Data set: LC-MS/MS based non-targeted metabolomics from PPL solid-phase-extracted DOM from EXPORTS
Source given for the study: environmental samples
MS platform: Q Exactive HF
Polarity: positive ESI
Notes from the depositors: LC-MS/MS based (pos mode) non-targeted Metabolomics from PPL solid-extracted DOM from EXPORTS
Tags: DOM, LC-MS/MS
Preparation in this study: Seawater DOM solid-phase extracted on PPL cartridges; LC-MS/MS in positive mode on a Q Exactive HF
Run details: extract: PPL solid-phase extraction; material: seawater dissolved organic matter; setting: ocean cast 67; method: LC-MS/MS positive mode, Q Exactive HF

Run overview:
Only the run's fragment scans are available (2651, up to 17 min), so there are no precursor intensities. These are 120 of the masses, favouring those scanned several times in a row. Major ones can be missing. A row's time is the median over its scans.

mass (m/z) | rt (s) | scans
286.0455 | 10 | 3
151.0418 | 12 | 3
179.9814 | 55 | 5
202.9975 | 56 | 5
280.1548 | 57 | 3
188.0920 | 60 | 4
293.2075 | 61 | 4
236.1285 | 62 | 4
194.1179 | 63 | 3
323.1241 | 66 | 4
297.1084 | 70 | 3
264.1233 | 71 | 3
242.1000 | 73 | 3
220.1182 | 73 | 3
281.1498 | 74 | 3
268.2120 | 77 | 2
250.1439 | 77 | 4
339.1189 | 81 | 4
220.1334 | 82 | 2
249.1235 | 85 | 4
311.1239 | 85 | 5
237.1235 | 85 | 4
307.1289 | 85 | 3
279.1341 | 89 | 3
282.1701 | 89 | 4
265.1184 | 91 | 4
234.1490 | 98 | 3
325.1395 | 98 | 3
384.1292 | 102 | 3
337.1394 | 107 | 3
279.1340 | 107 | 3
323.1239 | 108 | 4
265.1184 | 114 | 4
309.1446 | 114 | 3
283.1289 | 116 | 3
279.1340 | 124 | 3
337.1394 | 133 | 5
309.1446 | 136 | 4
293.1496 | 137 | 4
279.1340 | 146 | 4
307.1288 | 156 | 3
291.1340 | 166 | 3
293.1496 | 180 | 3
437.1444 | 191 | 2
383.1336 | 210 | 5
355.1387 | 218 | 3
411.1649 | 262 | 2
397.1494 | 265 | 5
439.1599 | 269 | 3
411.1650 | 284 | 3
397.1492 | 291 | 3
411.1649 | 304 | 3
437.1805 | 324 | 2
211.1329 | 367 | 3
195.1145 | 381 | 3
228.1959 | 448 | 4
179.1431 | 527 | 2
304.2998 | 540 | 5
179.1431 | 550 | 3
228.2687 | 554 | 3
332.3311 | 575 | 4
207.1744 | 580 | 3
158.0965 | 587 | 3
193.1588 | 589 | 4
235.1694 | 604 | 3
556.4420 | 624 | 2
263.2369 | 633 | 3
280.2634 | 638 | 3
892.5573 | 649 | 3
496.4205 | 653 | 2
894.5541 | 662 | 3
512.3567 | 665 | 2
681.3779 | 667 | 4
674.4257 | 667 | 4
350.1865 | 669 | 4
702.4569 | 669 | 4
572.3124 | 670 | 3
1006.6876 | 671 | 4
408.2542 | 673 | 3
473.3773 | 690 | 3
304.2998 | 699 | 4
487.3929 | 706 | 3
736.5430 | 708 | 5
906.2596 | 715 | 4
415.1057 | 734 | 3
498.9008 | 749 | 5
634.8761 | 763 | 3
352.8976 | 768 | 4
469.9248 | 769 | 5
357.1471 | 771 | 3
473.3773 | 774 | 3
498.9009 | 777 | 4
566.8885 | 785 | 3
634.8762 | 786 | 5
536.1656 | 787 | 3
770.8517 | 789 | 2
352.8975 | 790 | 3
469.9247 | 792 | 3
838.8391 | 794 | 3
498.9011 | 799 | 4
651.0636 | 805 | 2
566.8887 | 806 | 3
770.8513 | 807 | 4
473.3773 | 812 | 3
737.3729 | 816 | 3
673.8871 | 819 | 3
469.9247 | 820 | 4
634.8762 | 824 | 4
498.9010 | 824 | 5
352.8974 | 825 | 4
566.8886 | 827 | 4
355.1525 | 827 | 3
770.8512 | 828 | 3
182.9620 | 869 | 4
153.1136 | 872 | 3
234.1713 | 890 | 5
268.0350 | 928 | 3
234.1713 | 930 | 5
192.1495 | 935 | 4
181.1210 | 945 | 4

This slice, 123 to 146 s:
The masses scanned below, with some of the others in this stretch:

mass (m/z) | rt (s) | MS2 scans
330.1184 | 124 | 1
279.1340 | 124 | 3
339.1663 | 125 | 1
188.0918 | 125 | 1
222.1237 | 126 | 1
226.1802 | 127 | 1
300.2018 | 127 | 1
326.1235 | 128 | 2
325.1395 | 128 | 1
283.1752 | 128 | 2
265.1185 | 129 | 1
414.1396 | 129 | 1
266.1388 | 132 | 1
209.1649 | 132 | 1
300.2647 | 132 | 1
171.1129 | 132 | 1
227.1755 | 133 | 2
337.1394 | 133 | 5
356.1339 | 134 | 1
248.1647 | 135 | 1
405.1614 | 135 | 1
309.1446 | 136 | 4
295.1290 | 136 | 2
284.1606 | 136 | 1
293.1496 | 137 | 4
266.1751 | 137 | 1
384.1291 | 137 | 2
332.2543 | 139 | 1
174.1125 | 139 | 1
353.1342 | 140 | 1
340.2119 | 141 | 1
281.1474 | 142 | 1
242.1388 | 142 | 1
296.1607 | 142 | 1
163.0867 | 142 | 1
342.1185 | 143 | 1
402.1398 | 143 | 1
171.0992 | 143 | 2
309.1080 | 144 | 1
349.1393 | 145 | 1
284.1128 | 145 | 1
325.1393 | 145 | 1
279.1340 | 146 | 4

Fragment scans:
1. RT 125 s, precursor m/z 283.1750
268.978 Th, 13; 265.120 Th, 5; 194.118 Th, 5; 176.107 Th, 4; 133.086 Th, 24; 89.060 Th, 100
Likely Hexaethylene glycol, OCCOCCOCCOCCOCCOCCO (C12H26O7, [M+H]+). (p = 0.80).
Possible structures for C12H26O7 [M+H]+ (probability): Hexaethylene glycol, OCCOCCOCCOCCOCCOCCO: 0.80; other: 0.20
Assigned peaks: 89.060 = C4H9O2+ (piece *CCOCCO); 133.086 = C6H13O3+ (piece *CCOCCOCCO)

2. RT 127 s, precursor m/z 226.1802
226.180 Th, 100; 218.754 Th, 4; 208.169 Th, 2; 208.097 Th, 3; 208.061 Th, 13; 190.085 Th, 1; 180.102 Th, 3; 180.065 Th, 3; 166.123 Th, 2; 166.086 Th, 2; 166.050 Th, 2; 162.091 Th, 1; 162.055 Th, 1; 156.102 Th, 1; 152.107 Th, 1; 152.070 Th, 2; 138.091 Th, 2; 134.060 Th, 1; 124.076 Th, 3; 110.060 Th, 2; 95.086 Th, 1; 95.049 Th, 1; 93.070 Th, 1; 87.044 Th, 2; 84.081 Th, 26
Best ion formula, uncertain: C13H24NO2+. (p = 0.84).
Assigned peaks: 84.081 = C5H10N+; 87.044 = C4H7O2+; 93.070 = C7H9+; 95.049 = C6H7O+; 95.086 = C7H11+; 110.060 = C6H8NO+; 124.076 = C7H10NO+; 138.091 = C8H12NO+; 152.107 = C9H14NO+; 156.102 = C8H14NO2+; 166.123 = C10H16NO+; 226.180 = C13H24NO2+ (precursor)

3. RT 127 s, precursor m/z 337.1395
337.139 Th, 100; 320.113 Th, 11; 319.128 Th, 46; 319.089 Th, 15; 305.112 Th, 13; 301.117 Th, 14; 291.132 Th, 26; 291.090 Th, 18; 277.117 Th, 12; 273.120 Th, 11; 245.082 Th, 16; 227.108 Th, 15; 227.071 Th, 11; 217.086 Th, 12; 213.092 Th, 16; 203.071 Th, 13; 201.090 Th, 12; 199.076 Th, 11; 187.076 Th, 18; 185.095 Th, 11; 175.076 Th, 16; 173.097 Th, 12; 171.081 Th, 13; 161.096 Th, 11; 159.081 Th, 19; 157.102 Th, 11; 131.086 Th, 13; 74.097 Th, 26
Best ion formula, uncertain: C16H21N2O6+. This scan alone may not settle the call. (p = 0.82).
Assigned peaks: 74.097 = C4H12N+; 131.086 = C10H11+; 157.102 = C12H13+; 159.081 = C11H11O+; 161.096 = C11H13O+; 171.081 = C12H11O+; 173.097 = C12H13O+; 175.076 = C11H11O2+; 187.076 = C12H11O2+; 199.076 = C13H11O2+; 203.071 = C12H11O3+; 213.092 = C14H13O2+; 217.086 = C13H13O3+; 227.071 = C14H11O3+; 227.108 = C15H15O2+; 245.082 = C14H13O4+; 320.113 = C16H18NO6+; 337.139 = C16H21N2O6+ (precursor)

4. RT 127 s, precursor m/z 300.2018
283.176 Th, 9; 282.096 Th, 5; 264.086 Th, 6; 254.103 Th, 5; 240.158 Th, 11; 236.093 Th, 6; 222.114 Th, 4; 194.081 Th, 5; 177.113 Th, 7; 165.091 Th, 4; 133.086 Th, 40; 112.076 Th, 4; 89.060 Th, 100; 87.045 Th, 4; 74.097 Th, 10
Elutes with scan 1, and together they fit one molecule, C12H26O7, as [M+H]+ there and [M+NH4]+ here. Likely Hexaethylene glycol, OCCOCCOCCOCCOCCOCCO (C12H26O7, [M+NH4]+). (p = 0.87).
Possible structures for C12H26O7 [M+NH4]+ (probability): Hexaethylene glycol, OCCOCCOCCOCCOCCOCCO: 0.87; other: 0.13
Assigned peaks: 87.045 = C4H7O2+; 89.060 = C4H9O2+ (piece *CCOCCO); 133.086 = C6H13O3+ (piece *CCOCCOCCO); 165.091 = C10H13O2+; 283.176 = C12H27O7+

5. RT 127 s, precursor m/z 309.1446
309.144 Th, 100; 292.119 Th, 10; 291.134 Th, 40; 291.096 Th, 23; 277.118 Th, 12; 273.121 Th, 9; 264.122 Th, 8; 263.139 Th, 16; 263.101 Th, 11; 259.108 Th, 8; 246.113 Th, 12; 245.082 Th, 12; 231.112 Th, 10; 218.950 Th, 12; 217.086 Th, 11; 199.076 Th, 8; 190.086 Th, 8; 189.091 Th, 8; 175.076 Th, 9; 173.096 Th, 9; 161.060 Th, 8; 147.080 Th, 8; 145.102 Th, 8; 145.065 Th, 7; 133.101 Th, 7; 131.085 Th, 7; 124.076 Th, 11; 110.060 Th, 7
The ion is C15H21N2O5+. (p = 0.93).
Assigned peaks: 110.060 = C6H8NO+; 124.076 = C7H10NO+; 131.085 = C10H11+; 133.101 = C10H13+; 145.065 = C10H9O+; 145.102 = C11H13+; 147.080 = C10H11O+; 161.060 = C10H9O2+; 173.096 = C12H13O+; 175.076 = C11H11O2+; 189.091 = C12H13O2+; 190.086 = C11H12NO2+; 199.076 = C13H11O2+; 217.086 = C13H13O3+; 245.082 = C14H13O4+; 246.113 = C14H16NO3+; 259.108 = C14H15N2O3+; 277.118 = C14H17N2O4+; 292.119 = C15H18NO5+; 309.144 = C15H21N2O5+ (precursor)

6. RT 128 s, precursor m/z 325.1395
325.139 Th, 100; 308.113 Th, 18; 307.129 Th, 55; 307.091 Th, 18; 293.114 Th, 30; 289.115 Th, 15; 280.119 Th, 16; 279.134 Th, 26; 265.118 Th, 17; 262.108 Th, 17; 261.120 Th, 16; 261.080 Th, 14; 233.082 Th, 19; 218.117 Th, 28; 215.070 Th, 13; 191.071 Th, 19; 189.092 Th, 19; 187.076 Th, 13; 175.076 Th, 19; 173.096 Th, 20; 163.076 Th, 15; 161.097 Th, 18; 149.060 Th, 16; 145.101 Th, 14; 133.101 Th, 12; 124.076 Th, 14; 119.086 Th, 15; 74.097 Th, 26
Best ion formula, uncertain: C15H21N2O6+. This scan alone may not settle the call. (p = 0.90).
Assigned peaks: 74.097 = C4H12N+; 119.086 = C9H11+; 124.076 = C7H10NO+; 133.101 = C10H13+; 145.101 = C11H13+; 149.060 = C9H9O2+; 161.097 = C11H13O+; 163.076 = C10H11O2+; 173.096 = C12H13O+; 175.076 = C11H11O2+; 187.076 = C12H11O2+; 189.092 = C12H13O2+; 191.071 = C11H11O3+; 218.117 = C13H16NO2+; 233.082 = C13H13O4+; 262.108 = C14H16NO4+; 280.119 = C14H18NO5+; 293.114 = C14H17N2O5+; 307.129 = C15H19N2O5+; 325.139 = C15H21N2O6+ (precursor)

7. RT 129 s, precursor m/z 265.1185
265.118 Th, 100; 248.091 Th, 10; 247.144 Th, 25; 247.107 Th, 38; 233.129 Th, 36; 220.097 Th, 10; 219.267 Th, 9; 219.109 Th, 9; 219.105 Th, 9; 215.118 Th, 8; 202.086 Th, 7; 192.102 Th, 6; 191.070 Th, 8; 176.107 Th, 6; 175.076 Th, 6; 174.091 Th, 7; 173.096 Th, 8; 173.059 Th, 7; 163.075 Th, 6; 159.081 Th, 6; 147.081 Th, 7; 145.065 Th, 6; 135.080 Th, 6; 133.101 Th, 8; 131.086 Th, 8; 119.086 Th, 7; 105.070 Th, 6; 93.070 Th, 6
Best ion formula, uncertain: C13H17N2O4+. (p = 0.82).
Assigned peaks: 93.070 = C7H9+; 105.070 = C8H9+; 119.086 = C9H11+; 131.086 = C10H11+; 133.101 = C10H13+; 135.080 = C9H11O+; 145.065 = C10H9O+; 147.081 = C10H11O+; 159.081 = C11H11O+; 163.075 = C10H11O2+; 173.096 = C12H13O+; 174.091 = C11H12NO+; 175.076 = C11H11O2+; 176.107 = C11H14NO+; 192.102 = C11H14NO2+; 202.086 = C12H12NO2+; 220.097 = C12H14NO3+; 247.107 = C13H15N2O3+; 265.118 = C13H17N2O4+ (precursor)

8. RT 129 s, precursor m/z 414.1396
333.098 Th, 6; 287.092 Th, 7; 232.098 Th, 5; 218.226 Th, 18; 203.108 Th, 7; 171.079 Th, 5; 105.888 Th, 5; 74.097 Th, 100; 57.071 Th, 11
Formula candidates: C18H24NO10+ 0.80. Assuming C18H24NO10+: fragment formulas: 333.098 C17H17O7+, 287.092 C16H15O5+, 232.098 C13H14NO3+, 203.108 C13H15O2+, 57.071 C4H9+. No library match.

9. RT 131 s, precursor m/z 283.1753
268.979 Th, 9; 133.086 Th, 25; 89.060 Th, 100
Likely Hexaethylene glycol, OCCOCCOCCOCCOCCOCCO (C12H26O7, [M+H]+). (p = 0.81).
Possible structures for C12H26O7 [M+H]+ (probability): Hexaethylene glycol, OCCOCCOCCOCCOCCOCCO: 0.81; other: 0.19
Assigned peaks: 89.060 = C4H9O2+ (piece *CCOCCO); 133.086 = C6H13O3+ (piece *CCOCCOCCO)

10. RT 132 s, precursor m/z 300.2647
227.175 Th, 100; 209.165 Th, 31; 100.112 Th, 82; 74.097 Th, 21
Formula candidates: C16H34N3O2+ 0.80. Top candidate: [M+H]+ of C16H33N3O2. Assuming C16H34N3O2+: fragment formulas: 227.175 C12H23N2O2+, 100.112 C6H14N+, 74.097 C4H12N+. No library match.

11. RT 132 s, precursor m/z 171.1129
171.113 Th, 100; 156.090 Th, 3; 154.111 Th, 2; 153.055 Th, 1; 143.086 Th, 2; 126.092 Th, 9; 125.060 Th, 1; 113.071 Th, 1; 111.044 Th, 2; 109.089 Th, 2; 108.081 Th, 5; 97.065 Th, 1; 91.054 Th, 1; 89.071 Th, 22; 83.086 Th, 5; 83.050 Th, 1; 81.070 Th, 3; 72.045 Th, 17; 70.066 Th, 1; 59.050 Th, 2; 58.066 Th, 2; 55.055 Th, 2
The ion is C8H15N2O2+. (p = 0.94).
Assigned peaks: 55.055 = C4H7+; 58.066 = C3H8N+; 59.050 = C3H7O+; 70.066 = C4H8N+; 72.045 = C3H6NO+; 81.070 = C6H9+; 83.050 = C5H7O+; 83.086 = C6H11+; 89.071 = C3H9N2O+; 91.054 = C7H7+; 97.065 = C6H9O+; 108.081 = C7H10N+; 111.044 = C6H7O2+; 113.071 = C5H9N2O+; 125.060 = C7H9O2+; 126.092 = C7H12NO+; 171.113 = C8H15N2O2+ (precursor)

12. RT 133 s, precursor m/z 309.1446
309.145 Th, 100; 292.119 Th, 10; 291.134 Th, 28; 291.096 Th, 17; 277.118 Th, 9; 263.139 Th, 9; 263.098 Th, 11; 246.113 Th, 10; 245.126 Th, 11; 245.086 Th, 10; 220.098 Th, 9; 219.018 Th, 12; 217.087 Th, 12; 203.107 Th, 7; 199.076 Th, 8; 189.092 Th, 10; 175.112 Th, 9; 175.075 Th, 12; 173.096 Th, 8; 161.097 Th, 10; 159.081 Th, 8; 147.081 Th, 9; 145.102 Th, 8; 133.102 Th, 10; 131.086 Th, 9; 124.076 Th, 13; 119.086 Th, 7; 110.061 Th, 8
Best ion formula, uncertain: C15H21N2O5+. (p = 0.88).
Assigned peaks: 110.061 = C6H8NO+; 119.086 = C9H11+; 124.076 = C7H10NO+; 131.086 = C10H11+; 133.102 = C10H13+; 145.102 = C11H13+; 147.081 = C10H11O+; 159.081 = C11H11O+; 161.097 = C11H13O+; 173.096 = C12H13O+; 175.075 = C11H11O2+; 175.112 = C12H15O+; 189.092 = C12H13O2+; 199.076 = C13H11O2+; 203.107 = C13H15O2+; 217.087 = C13H13O3+; 220.098 = C12H14NO3+; 246.113 = C14H16NO3+; 263.139 = C14H19N2O3+; 277.118 = C14H17N2O4+; 292.119 = C15H18NO5+; 309.145 = C15H21N2O5+ (precursor)

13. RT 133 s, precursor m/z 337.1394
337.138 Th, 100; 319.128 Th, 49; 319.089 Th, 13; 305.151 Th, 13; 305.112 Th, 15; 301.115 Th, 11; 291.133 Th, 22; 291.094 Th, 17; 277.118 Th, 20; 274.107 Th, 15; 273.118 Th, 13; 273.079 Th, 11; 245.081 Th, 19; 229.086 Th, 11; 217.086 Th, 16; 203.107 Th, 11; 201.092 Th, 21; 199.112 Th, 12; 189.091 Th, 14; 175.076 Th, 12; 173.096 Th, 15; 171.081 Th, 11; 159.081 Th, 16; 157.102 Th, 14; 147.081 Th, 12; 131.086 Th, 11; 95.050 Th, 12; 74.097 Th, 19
Best ion formula, uncertain: C16H21N2O6+. This scan alone may not settle the call. (p = 0.84).
Assigned peaks: 74.097 = C4H12N+; 95.050 = C6H7O+; 131.086 = C10H11+; 147.081 = C10H11O+; 157.102 = C12H13+; 159.081 = C11H11O+; 171.081 = C12H11O+; 173.096 = C12H13O+; 175.076 = C11H11O2+; 189.091 = C12H13O2+; 199.112 = C14H15O+; 201.092 = C13H13O2+; 203.107 = C13H15O2+; 217.086 = C13H13O3+; 229.086 = C14H13O3+; 245.081 = C14H13O4+; 274.107 = C15H16NO4+; 337.138 = C16H21N2O6+ (precursor)

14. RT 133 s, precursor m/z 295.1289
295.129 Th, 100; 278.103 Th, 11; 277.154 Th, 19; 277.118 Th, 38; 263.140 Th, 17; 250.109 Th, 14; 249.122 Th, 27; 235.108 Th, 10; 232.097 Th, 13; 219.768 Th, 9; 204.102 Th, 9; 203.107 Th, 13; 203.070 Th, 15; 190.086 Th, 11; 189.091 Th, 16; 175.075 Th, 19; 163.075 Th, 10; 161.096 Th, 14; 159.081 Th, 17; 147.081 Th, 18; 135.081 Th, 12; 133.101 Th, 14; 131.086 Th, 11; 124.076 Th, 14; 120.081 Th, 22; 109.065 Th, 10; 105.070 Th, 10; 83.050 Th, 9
The ion is C14H19N2O5+. (p = 0.98).
Assigned peaks: 83.050 = C5H7O+; 105.070 = C8H9+; 109.065 = C7H9O+; 120.081 = C8H10N+; 124.076 = C7H10NO+; 131.086 = C10H11+; 133.101 = C10H13+; 135.081 = C9H11O+; 147.081 = C10H11O+; 159.081 = C11H11O+; 161.096 = C11H13O+; 163.075 = C10H11O2+; 175.075 = C11H11O2+; 189.091 = C12H13O2+; 190.086 = C11H12NO2+; 203.070 = C12H11O3+; 203.107 = C13H15O2+; 204.102 = C12H14NO2+; 232.097 = C13H14NO3+; 235.108 = C12H15N2O3+; 250.109 = C13H16NO4+; 278.103 = C14H16NO5+; 295.129 = C14H19N2O5+ (precursor)

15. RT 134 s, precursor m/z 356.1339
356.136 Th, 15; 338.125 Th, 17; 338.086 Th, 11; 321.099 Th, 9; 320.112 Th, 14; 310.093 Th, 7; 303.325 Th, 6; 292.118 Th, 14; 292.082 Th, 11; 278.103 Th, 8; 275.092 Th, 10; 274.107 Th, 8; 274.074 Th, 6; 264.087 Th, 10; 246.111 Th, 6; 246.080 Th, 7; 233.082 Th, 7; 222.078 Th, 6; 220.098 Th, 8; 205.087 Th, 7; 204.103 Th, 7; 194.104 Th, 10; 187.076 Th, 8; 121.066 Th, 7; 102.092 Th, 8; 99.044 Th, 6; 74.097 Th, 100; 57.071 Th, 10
Likely formula C16H21NO8 ([M+H]+, ion C16H22NO8+). (p = 0.74).
Assigned peaks: 57.071 = C4H9+; 74.097 = C4H12N+; 99.044 = C5H7O2+; 102.092 = C5H12NO+; 121.066 = C8H9O+; 187.076 = C12H11O2+; 204.103 = C12H14NO2+; 205.087 = C12H13O3+; 220.098 = C12H14NO3+; 233.082 = C13H13O4+; 264.087 = C13H14NO5+; 274.107 = C15H16NO4+; 275.092 = C15H15O5+; 278.103 = C14H16NO5+; 292.082 = C14H14NO6+; 310.093 = C14H16NO7+; 338.125 = C16H20NO7+; 356.136 = C16H22NO8+ (precursor)

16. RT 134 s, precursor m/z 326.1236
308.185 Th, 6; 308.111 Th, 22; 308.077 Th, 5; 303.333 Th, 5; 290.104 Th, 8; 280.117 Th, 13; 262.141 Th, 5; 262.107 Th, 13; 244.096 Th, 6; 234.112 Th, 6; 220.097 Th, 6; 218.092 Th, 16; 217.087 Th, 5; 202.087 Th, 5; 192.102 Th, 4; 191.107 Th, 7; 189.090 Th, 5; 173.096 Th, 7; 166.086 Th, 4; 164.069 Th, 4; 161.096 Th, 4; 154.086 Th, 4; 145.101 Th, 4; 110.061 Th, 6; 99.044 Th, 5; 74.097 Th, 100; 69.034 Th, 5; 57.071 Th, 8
Likely formula C15H19NO7 ([M+H]+, ion C15H20NO7+). (p = 0.88).
Assigned peaks: 57.071 = C4H9+; 69.034 = C4H5O+; 74.097 = C4H12N+; 99.044 = C5H7O2+; 110.061 = C6H8NO+; 145.101 = C11H13+; 154.086 = C8H12NO2+; 161.096 = C11H13O+; 166.086 = C9H12NO2+; 173.096 = C12H13O+; 191.107 = C12H15O2+; 192.102 = C11H14NO2+; 202.087 = C12H12NO2+; 217.087 = C13H13O3+; 220.097 = C12H14NO3+; 262.107 = C14H16NO4+; 290.104 = C15H16NO5+

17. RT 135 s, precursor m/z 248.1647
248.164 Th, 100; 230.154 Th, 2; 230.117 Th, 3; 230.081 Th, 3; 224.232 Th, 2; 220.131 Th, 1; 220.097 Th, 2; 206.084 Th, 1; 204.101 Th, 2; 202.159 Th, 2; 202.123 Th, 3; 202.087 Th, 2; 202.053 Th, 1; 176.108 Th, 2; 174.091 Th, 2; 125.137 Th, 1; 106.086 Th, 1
Best ion formula, uncertain: C15H22NO2+.

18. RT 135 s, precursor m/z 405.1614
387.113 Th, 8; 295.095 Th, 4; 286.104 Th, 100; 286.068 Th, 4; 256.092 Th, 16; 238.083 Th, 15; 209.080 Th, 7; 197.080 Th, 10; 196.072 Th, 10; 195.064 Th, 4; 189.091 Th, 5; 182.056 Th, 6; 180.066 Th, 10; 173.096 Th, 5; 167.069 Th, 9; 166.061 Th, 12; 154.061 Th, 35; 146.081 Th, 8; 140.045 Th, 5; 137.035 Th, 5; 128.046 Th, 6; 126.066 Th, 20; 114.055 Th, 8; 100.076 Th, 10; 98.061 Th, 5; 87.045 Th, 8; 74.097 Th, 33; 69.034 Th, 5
Low-mass fragments fit 166.061 C7H8N3O2+, 154.061 C6H8N3O2+, 146.081 C6H12NO3+, 140.045 C5H6N3O2+, 126.066 C5H8N3O+, 114.055 C5H8NO2+, 100.076 C5H10NO+, 87.045 C4H7O2+, 74.097 C4H12N+. Formula candidates: C15H25N4O9+ 0.38. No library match.

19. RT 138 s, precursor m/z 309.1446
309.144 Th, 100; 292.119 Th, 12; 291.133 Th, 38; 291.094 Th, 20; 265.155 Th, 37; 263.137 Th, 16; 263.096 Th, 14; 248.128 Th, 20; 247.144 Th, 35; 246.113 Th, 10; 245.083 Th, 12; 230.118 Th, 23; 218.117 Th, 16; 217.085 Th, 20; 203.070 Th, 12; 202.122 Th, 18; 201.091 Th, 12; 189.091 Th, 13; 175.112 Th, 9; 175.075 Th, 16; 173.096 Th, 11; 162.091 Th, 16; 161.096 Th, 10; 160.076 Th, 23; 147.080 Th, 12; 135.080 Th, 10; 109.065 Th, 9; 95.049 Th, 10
The ion is C15H21N2O5+. (p = 0.98).
Assigned peaks: 95.049 = C6H7O+; 109.065 = C7H9O+; 135.080 = C9H11O+; 147.080 = C10H11O+; 160.076 = C10H10NO+; 161.096 = C11H13O+; 162.091 = C10H12NO+; 175.075 = C11H11O2+; 175.112 = C12H15O+; 189.091 = C12H13O2+; 201.091 = C13H13O2+; 202.122 = C13H16NO+; 203.070 = C12H11O3+; 218.117 = C13H16NO2+; 230.118 = C14H16NO2+; 246.113 = C14H16NO3+; 247.144 = C14H19N2O2+; 248.128 = C14H18NO3+; 265.155 = C14H21N2O3+; 292.119 = C15H18NO5+; 309.144 = C15H21N2O5+ (precursor)

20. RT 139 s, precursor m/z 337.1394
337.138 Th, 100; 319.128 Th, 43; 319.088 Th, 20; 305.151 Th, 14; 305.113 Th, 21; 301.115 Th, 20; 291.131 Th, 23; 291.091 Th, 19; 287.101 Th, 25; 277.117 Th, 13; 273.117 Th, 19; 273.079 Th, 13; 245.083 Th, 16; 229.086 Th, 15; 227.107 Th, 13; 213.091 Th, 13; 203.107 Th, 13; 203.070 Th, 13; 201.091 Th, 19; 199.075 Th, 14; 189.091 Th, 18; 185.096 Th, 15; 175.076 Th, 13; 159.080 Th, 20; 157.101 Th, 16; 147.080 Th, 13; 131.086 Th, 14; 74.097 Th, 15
Losses from the precursor: CH4O to 305.113. Low-mass fragments fit 159.080 C11H11O+, 131.086 C10H11+, 74.097 C4H12N+. No formula scored well. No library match.

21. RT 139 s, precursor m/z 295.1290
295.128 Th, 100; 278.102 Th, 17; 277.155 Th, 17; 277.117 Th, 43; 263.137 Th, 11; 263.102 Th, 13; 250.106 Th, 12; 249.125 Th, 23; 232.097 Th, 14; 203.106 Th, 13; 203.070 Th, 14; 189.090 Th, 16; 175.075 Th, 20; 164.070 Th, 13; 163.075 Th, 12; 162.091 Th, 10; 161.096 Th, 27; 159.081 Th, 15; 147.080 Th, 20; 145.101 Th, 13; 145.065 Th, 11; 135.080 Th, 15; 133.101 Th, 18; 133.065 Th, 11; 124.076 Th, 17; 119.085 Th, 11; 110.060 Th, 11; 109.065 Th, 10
Losses from the precursor: CH2O2 to 249.125. Low-mass fragments fit 159.081 C11H11O+, 133.101 C10H13+, 133.065 C9H9O+, 110.060 C6H8NO+, 109.065 C7H9O+. No formula scored well. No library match.

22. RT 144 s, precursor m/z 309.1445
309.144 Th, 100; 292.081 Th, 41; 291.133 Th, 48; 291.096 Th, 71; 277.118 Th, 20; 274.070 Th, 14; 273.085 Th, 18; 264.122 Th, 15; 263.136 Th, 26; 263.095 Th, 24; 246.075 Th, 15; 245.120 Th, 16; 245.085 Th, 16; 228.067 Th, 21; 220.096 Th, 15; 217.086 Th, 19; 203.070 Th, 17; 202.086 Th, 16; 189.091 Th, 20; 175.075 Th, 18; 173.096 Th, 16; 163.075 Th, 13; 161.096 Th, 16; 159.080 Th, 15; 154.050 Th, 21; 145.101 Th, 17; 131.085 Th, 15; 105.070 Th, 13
The ion is C15H21N2O5+. This scan alone may not settle the call. (p = 0.96).
Assigned peaks: 105.070 = C8H9+; 131.085 = C10H11+; 145.101 = C11H13+; 154.050 = C7H8NO3+; 159.080 = C11H11O+; 161.096 = C11H13O+; 163.075 = C10H11O2+; 173.096 = C12H13O+; 175.075 = C11H11O2+; 189.091 = C12H13O2+; 202.086 = C12H12NO2+; 203.070 = C12H11O3+; 217.086 = C13H13O3+; 228.067 = C13H10NO3+; 309.144 = C15H21N2O5+ (precursor)

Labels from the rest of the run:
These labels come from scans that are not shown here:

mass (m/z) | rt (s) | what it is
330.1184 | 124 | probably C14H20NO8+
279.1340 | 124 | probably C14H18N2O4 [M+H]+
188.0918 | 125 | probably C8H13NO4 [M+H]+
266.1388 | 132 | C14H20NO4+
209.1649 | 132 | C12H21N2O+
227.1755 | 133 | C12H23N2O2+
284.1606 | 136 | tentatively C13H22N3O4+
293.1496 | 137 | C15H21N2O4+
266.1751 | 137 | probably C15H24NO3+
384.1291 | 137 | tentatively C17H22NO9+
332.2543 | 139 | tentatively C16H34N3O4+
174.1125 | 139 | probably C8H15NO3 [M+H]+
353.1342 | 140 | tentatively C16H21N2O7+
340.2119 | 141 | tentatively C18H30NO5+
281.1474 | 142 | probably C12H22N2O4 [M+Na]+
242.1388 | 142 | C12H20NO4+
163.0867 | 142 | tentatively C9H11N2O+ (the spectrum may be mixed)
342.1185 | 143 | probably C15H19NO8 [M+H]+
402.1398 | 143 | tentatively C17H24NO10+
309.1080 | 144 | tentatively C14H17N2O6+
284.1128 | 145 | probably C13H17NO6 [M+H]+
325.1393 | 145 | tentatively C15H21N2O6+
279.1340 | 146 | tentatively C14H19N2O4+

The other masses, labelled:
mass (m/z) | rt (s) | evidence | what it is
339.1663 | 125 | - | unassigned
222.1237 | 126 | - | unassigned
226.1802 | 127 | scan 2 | tentatively C13H24NO2+
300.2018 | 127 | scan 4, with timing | probably [M+NH4]+ of the molecule that gives 283.1752 (likely Hexaethylene glycol), usually a lab contaminant
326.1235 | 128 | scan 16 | probably C15H19NO7 [M+H]+
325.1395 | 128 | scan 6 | tentatively C15H21N2O6+
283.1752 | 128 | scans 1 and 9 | likely Hexaethylene glycol, C12H26O7 [M+H]+, usually a lab contaminant
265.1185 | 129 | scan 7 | tentatively C13H17N2O4+
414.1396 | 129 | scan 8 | unassigned
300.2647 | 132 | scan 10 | unassigned
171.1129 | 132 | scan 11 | C8H15N2O2+
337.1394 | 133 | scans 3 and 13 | tentatively C16H21N2O6+
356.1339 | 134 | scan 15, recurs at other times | probably C16H21NO8 [M+H]+ (perhaps background, or a peak's tail)
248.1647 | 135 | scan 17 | tentatively C15H22NO2+
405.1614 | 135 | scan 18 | unassigned
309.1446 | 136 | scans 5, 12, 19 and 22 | C15H21N2O5+
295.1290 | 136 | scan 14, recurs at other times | C14H19N2O5+ (perhaps background, or a peak's tail)
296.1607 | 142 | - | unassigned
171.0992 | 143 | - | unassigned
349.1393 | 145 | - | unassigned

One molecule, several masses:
- At 128 s, 2 masses probably come from one molecule, likely Hexaethylene glycol (C12H26O7), usually a lab contaminant: 283.1752 [M+H]+ and 300.2018 [M+NH4]+.